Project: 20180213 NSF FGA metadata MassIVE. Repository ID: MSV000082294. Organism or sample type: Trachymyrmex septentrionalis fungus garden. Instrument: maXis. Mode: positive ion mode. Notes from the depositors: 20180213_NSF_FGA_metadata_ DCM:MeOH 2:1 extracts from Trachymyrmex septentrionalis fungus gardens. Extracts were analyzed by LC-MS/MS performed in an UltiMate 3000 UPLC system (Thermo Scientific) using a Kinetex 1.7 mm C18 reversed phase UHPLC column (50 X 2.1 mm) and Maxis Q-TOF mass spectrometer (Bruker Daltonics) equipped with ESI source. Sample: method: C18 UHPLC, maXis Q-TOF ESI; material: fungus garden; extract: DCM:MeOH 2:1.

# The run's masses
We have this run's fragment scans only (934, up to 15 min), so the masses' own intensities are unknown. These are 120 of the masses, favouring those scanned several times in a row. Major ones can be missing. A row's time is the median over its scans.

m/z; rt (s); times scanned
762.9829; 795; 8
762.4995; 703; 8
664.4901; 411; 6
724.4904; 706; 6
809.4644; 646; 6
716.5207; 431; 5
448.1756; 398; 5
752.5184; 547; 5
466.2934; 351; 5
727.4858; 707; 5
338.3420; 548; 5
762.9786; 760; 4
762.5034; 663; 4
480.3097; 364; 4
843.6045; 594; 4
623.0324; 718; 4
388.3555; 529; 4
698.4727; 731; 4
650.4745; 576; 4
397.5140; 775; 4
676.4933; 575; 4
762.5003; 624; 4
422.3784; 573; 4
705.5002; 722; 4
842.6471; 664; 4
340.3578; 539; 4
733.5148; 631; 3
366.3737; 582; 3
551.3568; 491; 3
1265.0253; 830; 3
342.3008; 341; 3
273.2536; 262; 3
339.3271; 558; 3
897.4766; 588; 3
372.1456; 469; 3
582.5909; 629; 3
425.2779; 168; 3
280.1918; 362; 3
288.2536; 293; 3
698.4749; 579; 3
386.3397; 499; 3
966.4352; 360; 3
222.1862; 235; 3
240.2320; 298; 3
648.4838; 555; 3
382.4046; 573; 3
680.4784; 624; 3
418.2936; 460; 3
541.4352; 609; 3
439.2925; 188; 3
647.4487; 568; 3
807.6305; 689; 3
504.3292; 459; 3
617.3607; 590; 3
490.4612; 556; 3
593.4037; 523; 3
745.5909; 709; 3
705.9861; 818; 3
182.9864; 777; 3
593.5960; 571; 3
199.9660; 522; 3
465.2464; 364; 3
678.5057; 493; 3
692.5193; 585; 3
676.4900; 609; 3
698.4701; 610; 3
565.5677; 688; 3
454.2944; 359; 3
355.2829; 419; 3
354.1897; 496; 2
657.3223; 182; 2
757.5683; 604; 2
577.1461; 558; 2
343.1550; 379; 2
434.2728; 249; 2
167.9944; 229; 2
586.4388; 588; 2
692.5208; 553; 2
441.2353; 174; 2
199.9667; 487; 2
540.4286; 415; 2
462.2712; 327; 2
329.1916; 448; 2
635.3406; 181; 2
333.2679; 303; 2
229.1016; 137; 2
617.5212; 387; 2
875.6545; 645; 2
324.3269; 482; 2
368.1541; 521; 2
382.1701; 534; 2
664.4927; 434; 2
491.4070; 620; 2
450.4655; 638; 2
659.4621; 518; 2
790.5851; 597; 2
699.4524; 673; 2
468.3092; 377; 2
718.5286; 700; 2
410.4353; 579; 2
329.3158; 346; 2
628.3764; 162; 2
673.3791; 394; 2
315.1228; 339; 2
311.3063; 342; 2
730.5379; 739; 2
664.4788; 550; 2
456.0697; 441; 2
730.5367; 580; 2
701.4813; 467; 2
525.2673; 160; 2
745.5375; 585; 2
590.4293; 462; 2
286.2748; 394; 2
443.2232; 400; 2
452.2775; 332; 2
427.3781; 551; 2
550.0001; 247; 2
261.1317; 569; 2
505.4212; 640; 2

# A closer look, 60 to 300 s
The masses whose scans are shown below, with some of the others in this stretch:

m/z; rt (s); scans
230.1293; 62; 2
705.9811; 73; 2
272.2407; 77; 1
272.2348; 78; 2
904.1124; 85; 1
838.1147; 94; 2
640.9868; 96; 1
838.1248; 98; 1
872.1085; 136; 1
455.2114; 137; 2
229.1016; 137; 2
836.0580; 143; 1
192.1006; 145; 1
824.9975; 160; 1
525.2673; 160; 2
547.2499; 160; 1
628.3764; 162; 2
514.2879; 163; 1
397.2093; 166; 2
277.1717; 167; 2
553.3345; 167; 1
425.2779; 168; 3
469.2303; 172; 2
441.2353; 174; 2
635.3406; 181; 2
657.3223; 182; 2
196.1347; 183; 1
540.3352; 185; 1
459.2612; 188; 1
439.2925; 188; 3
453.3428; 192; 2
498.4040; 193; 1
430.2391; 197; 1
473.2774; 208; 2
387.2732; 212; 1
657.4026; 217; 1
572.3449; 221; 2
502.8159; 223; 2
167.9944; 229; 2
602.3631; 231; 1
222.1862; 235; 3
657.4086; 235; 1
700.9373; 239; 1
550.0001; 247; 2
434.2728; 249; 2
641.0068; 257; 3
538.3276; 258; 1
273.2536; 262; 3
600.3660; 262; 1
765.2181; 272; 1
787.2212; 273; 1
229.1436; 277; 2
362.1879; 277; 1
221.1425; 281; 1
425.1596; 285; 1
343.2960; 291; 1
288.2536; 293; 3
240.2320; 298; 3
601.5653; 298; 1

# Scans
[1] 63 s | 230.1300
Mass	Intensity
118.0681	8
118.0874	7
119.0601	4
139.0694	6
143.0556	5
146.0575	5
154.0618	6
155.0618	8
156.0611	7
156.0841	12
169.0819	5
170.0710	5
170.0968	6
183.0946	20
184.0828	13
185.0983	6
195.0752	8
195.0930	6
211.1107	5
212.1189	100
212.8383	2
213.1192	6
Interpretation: Losses from the precursor: H2O to 212.1189. Small ions: 170.0968 C12H12N+. Candidate ion formulas, none certain: C13H16N3O+, score 0.18.

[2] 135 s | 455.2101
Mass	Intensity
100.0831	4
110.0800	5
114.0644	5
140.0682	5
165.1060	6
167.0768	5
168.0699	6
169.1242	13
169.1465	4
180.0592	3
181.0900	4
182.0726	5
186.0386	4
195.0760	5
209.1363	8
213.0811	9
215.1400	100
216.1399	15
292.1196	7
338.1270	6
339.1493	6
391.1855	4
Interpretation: Ion C20H31N4O8+, likely [M+H]+ of C20H30N4O8; structure open. This scan alone may not settle the call.
Ranked candidates for C20H30N4O8 [M+H]+:
CC(C)C(NC(=O)C1CCCN1C(=O)C(CCC(=O)O)NC(=O)C1CCC(=O)N1)C(=O)O (in silico) (0.18)
not listed (0.82)

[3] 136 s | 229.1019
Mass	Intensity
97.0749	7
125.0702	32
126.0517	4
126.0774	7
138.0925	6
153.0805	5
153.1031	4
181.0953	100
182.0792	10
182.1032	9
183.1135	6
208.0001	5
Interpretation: [M+H]+ of C10H16N2O2S; a weak lead is cyclo(methionylpropyl), CSCCC1NC(=O)C2CCCN2C1=O or something close to it.

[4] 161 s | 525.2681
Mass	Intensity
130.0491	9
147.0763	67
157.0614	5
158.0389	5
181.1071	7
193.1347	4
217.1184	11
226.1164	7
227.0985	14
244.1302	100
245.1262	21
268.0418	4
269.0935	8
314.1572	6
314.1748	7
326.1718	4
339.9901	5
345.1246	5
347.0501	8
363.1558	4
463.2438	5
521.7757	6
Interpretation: Ion C23H37N6O8+, likely [M+H]+ of C23H36N6O8; structure open. Class: Polypeptides.
Ranked candidates for C23H36N6O8 [M+H]+:
CC(C)CC(NC(=O)CNC(=O)C1CCC(=O)N1)C(=O)N1CCCC1C(=O)NC(CCC(N)=O)C(=O)O (in silico) (0.06)
CCC(C)C(NC(=O)CNC(=O)C1CCC(=O)N1)C(=O)N1CCCC1C(=O)NC(CCC(N)=O)C(=O)O (in silico) (0.04)
not listed (0.90)

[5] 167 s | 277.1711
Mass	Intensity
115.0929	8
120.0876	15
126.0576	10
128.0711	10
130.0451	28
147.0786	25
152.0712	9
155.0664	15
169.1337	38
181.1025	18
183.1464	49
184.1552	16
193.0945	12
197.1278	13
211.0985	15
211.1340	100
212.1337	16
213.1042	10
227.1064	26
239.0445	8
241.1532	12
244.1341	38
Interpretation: Small ions: 128.0711 C6H10NO2+.

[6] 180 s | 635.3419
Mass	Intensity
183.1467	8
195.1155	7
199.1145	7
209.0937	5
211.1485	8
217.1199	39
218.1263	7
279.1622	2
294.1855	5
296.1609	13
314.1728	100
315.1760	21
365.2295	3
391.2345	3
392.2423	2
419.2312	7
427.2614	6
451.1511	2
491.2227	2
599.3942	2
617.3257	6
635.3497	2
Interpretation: Ion C30H47N6O9+, likely [M+H]+ of C30H46N6O9; structure open.
Ranked candidates for C30H46N6O9 [M+H]+:
CC(C)CC(NC(=O)C1CCCN1C(=O)C1CCC(=O)N1)C(=O)N1CCCC1C(=O)N1CCCC1C(=O)NC(C(=O)O)C(C)O (in silico) (0.13)
CCC(C)C(NC(=O)C1CCCN1C(=O)C1CCC(=O)N1)C(=O)N1CCCC1C(=O)N1CCCC1C(=O)NC(C(=O)O)C(C)O (in silico) (0.03)
not listed (0.84)

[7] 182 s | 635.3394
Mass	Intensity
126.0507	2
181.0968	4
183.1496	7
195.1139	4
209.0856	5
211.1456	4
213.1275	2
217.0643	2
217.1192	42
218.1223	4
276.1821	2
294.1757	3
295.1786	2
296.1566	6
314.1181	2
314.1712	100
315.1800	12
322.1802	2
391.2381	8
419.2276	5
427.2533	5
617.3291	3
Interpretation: Ion C30H47N6O9+, likely [M+H]+ of C30H46N6O9; structure open.
Ranked candidates for C30H46N6O9 [M+H]+:
CC(C)CC(NC(=O)C1CCCN1C(=O)C1CCC(=O)N1)C(=O)N1CCCC1C(=O)N1CCCC1C(=O)NC(C(=O)O)C(C)O (in silico) (0.13)
CCC(C)C(NC(=O)C1CCCN1C(=O)C1CCC(=O)N1)C(=O)N1CCCC1C(=O)N1CCCC1C(=O)NC(C(=O)O)C(C)O (in silico) (0.03)
not listed (0.84)

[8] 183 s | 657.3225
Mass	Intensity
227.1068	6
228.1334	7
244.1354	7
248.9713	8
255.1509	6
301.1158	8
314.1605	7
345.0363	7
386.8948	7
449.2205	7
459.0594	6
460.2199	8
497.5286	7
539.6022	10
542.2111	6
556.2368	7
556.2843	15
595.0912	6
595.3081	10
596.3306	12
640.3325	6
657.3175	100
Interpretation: Elutes with scan 6, and the two masses fit one molecule, C30H46N6O9, as [M+H]+ there and [M+Na]+ here. The ion is then C30H46N6NaO9+.

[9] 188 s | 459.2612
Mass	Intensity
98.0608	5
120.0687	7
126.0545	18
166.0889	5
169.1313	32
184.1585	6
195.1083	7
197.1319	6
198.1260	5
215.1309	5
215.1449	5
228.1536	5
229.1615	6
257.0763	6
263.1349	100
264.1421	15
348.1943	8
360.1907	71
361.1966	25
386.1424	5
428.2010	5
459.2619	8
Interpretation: Ion C24H35N4O5+, likely [M+H]+ of C24H34N4O5; structure open.
Ranked candidates for C24H34N4O5 [M+H]+:
CC(C)C(N)C(=O)N1CCCC1C(=O)N1CCCC1C(=O)NC(Cc1ccccc1)C(=O)O (in silico) (0.23)
not listed (0.77)

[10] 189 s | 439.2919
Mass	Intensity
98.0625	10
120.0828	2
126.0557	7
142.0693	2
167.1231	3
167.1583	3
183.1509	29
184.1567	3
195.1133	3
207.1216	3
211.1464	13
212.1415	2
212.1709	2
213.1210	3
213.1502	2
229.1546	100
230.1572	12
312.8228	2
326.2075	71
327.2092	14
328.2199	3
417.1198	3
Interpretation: Ion C22H39N4O5+, likely [M+H]+ of C22H38N4O5; structure open. Class: Polypeptides.
Ranked candidates for C22H38N4O5 [M+H]+:
CC(C)CC(N)C(=O)N1CCCC1C(=O)N1CCCC1C(=O)NC(CC(C)C)C(=O)O (0.09)
CCC(C)C(N)C(=O)N1CCCC1C(=O)N1CCCC1C(=O)NC(CC(C)C)C(=O)O (in silico) (0.07)
CCC(C)C(NC(=O)C1CCCN1C(=O)C1CCCN1C(=O)C(N)CC(C)C)C(=O)O (in silico) (0.04)
CCC(C)C(N)C(=O)N1CCCC1C(=O)N1CCCC1C(=O)NC(C(=O)O)C(C)CC (in silico) (0.04)
not listed (0.76)

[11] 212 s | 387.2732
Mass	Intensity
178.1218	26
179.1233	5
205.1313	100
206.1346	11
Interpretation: The ion is C20H36N4NaO2+.

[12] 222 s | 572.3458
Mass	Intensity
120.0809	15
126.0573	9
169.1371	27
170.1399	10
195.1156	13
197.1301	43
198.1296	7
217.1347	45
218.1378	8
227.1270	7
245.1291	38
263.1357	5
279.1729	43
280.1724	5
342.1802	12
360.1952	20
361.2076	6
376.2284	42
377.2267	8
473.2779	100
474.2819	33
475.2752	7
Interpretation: [M+H]+ of C30H45N5O6; a weak lead is CC(C)CC(NC(=O)C(Cc1ccccc1)NC(=O)C1CCCN1C(=O)C1CCCN1C(=O)C(N)C(C)C)C(=O)O or something close to it. Class: Polypeptides.

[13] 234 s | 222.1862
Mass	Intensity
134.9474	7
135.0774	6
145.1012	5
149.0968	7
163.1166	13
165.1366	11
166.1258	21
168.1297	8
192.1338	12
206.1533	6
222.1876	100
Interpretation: Small ions: 149.0968 C10H13O+.

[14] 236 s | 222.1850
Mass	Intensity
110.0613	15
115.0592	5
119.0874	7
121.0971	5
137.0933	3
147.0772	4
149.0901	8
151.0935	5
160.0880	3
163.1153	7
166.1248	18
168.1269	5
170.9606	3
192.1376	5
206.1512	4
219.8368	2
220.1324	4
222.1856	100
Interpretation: Tentative composition C14H24NO+.

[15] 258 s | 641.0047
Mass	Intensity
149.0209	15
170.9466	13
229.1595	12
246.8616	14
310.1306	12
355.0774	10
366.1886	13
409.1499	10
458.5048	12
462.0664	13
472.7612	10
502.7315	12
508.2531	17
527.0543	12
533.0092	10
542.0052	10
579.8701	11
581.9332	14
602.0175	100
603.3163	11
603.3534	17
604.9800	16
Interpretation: Losses from the precursor: 2 H2O to 604.9800, C3H9N to 581.9332.

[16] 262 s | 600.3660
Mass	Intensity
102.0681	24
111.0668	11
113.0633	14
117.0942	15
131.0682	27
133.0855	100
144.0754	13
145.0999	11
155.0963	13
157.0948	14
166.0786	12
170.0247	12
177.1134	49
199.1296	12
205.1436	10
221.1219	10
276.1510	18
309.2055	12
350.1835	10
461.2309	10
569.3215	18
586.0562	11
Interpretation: Losses from the precursor: CH5N to 569.3215. Small ions: 144.0754 C5H10N3O2+.

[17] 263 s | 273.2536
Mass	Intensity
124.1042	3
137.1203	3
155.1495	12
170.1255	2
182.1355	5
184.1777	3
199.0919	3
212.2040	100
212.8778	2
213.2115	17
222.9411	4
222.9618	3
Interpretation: The ion is C15H33N2O2+. This scan alone may not settle the call. Much of the strong signal is not assigned to this ion.

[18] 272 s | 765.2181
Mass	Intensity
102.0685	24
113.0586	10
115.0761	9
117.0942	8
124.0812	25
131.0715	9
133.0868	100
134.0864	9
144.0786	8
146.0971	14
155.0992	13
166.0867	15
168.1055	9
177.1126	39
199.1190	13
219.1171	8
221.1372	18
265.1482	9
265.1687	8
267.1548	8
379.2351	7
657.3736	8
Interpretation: Small ions: 146.0971 C10H12N+, 115.0761 C6H11O2+.

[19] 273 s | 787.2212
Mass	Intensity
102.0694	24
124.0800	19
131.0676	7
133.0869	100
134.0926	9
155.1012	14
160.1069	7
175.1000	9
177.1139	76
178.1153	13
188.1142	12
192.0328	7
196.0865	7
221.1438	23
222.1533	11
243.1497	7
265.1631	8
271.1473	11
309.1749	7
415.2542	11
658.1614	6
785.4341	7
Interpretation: Small ions: 160.1069 C6H14N3O2+.

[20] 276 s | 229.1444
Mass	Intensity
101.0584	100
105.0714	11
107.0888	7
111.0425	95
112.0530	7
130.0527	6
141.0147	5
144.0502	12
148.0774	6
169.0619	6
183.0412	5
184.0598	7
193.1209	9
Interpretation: The ion is C12H21O4+. This scan alone may not settle the call.
Ranked candidates for C12H20O4 [M+H]+:
1,8-dioxacyclotetradecane-2,7-dione, O=C1CCCCC(=O)OCCCCCCO1 (0.32)
C=CCCCCOC(=O)CCCCC(=O)O (in silico) (0.05)
6-cyclohexyloxy-6-oxohexanoic acid, O=C(O)CCCCC(=O)OC1CCCCC1 (0.03)
not listed (0.60)

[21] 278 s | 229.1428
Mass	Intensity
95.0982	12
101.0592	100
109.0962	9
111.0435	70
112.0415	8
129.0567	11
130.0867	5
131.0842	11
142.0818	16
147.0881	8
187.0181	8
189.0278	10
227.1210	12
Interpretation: Tentative composition C12H21O4+. This ion alone may not settle the call.

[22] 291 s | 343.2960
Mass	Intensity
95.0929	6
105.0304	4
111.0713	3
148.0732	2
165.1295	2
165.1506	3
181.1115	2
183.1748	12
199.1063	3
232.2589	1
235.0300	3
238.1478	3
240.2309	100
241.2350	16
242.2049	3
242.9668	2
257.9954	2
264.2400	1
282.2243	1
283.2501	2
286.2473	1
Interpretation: The ion is C19H39N2O3+. Class: Carboxylic acids and derivatives.

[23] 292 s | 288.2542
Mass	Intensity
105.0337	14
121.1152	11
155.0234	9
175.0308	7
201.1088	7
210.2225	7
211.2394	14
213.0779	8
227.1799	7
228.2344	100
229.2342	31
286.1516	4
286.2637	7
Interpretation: Losses from the precursor: C2H4O2 to 228.2344. The ion is C16H34NO3+. This scan alone may not settle the call.

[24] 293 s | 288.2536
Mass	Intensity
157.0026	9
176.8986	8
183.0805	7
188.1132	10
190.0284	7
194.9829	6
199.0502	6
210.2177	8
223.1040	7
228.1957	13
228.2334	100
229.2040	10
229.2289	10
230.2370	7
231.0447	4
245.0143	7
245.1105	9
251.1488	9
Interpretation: Losses from the precursor: C2H4O2 to 228.2334. Ion C16H34NO3+, likely [M+H]+ of C16H33NO3; structure open.

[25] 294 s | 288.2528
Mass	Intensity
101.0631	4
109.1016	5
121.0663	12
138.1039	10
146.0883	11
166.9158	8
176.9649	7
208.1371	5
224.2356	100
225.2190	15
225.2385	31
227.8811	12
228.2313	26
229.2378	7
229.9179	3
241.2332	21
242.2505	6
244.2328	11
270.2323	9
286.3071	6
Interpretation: The ion is C16H34NO3+.

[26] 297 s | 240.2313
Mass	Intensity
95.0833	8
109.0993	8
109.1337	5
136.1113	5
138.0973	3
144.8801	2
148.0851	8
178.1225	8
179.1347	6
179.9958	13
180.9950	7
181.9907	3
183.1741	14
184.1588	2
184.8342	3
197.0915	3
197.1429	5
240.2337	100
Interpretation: Tentative composition C15H30NO+. This scan alone may not settle the call.

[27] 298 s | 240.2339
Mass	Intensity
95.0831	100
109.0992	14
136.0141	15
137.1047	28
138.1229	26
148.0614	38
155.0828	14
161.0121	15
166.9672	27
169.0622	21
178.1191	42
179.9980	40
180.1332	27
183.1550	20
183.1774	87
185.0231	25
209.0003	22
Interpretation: Tentative composition C15H30NO+. This scan alone may not settle the call.

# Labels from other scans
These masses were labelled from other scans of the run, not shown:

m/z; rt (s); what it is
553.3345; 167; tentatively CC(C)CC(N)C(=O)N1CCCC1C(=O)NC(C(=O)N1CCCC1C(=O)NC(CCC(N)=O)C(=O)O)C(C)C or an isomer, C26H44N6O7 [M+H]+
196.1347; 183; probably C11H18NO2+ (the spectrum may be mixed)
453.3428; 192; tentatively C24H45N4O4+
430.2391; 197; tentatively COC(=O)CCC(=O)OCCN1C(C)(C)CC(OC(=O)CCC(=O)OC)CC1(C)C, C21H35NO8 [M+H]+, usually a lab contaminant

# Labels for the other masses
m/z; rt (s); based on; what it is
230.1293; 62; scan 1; unknown
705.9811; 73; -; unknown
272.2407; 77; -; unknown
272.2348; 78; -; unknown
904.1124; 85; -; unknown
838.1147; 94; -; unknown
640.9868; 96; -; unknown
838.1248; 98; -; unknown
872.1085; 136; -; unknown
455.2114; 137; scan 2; probably C20H30N4O8 [M+H]+
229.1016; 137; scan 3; tentatively cyclo(methionylpropyl) or an isomer, C10H16N2O2S [M+H]+
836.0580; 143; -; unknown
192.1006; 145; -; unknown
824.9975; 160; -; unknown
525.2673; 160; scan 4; probably C23H36N6O8 [M+H]+
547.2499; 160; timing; probably [M+Na]+ of the molecule that gives 525.2673 (C23H36N6O8)
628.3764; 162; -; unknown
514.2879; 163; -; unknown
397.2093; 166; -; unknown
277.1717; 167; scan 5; unknown
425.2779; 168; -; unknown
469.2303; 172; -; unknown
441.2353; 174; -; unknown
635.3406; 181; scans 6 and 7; probably C30H46N6O9 [M+H]+
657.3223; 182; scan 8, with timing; probably [M+Na]+ of the molecule that gives 635.3406 (C30H46N6O9)
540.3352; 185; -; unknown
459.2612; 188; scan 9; probably C24H34N4O5 [M+H]+
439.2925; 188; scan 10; probably C22H38N4O5 [M+H]+
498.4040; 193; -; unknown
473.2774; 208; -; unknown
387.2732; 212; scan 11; C20H36N4NaO2+
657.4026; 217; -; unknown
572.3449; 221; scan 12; tentatively CC(C)CC(NC(=O)C(Cc1ccccc1)NC(=O)C1CCCN1C(=O)C1CCCN1C(=O)C(N)C(C)C)C(=O)O or an isomer, C30H45N5O6 [M+H]+
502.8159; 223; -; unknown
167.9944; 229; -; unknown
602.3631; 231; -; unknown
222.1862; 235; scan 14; tentatively C14H24NO+
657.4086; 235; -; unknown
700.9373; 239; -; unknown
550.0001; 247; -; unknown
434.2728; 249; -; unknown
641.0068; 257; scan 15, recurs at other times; unknown (perhaps background, or a peak's tail)
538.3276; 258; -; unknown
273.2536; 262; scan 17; probably C15H33N2O2+ (the spectrum may be mixed)
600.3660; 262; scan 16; unknown
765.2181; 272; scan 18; unknown
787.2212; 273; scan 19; unknown
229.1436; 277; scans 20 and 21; probably C12H21O4+
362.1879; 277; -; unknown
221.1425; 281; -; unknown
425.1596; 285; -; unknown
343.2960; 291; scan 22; C19H39N2O3+
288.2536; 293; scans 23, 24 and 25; probably C16H33NO3 [M+H]+
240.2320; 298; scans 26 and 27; tentatively C15H30NO+
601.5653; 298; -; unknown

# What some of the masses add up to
- At 160 s, 2 masses probably come from one molecule, C23H36N6O8: 525.2673 [M+H]+ and 547.2499 [M+Na]+.
- At 181 s, 2 masses probably come from one molecule, C30H46N6O9: 635.3406 [M+H]+ and 657.3223 [M+Na]+.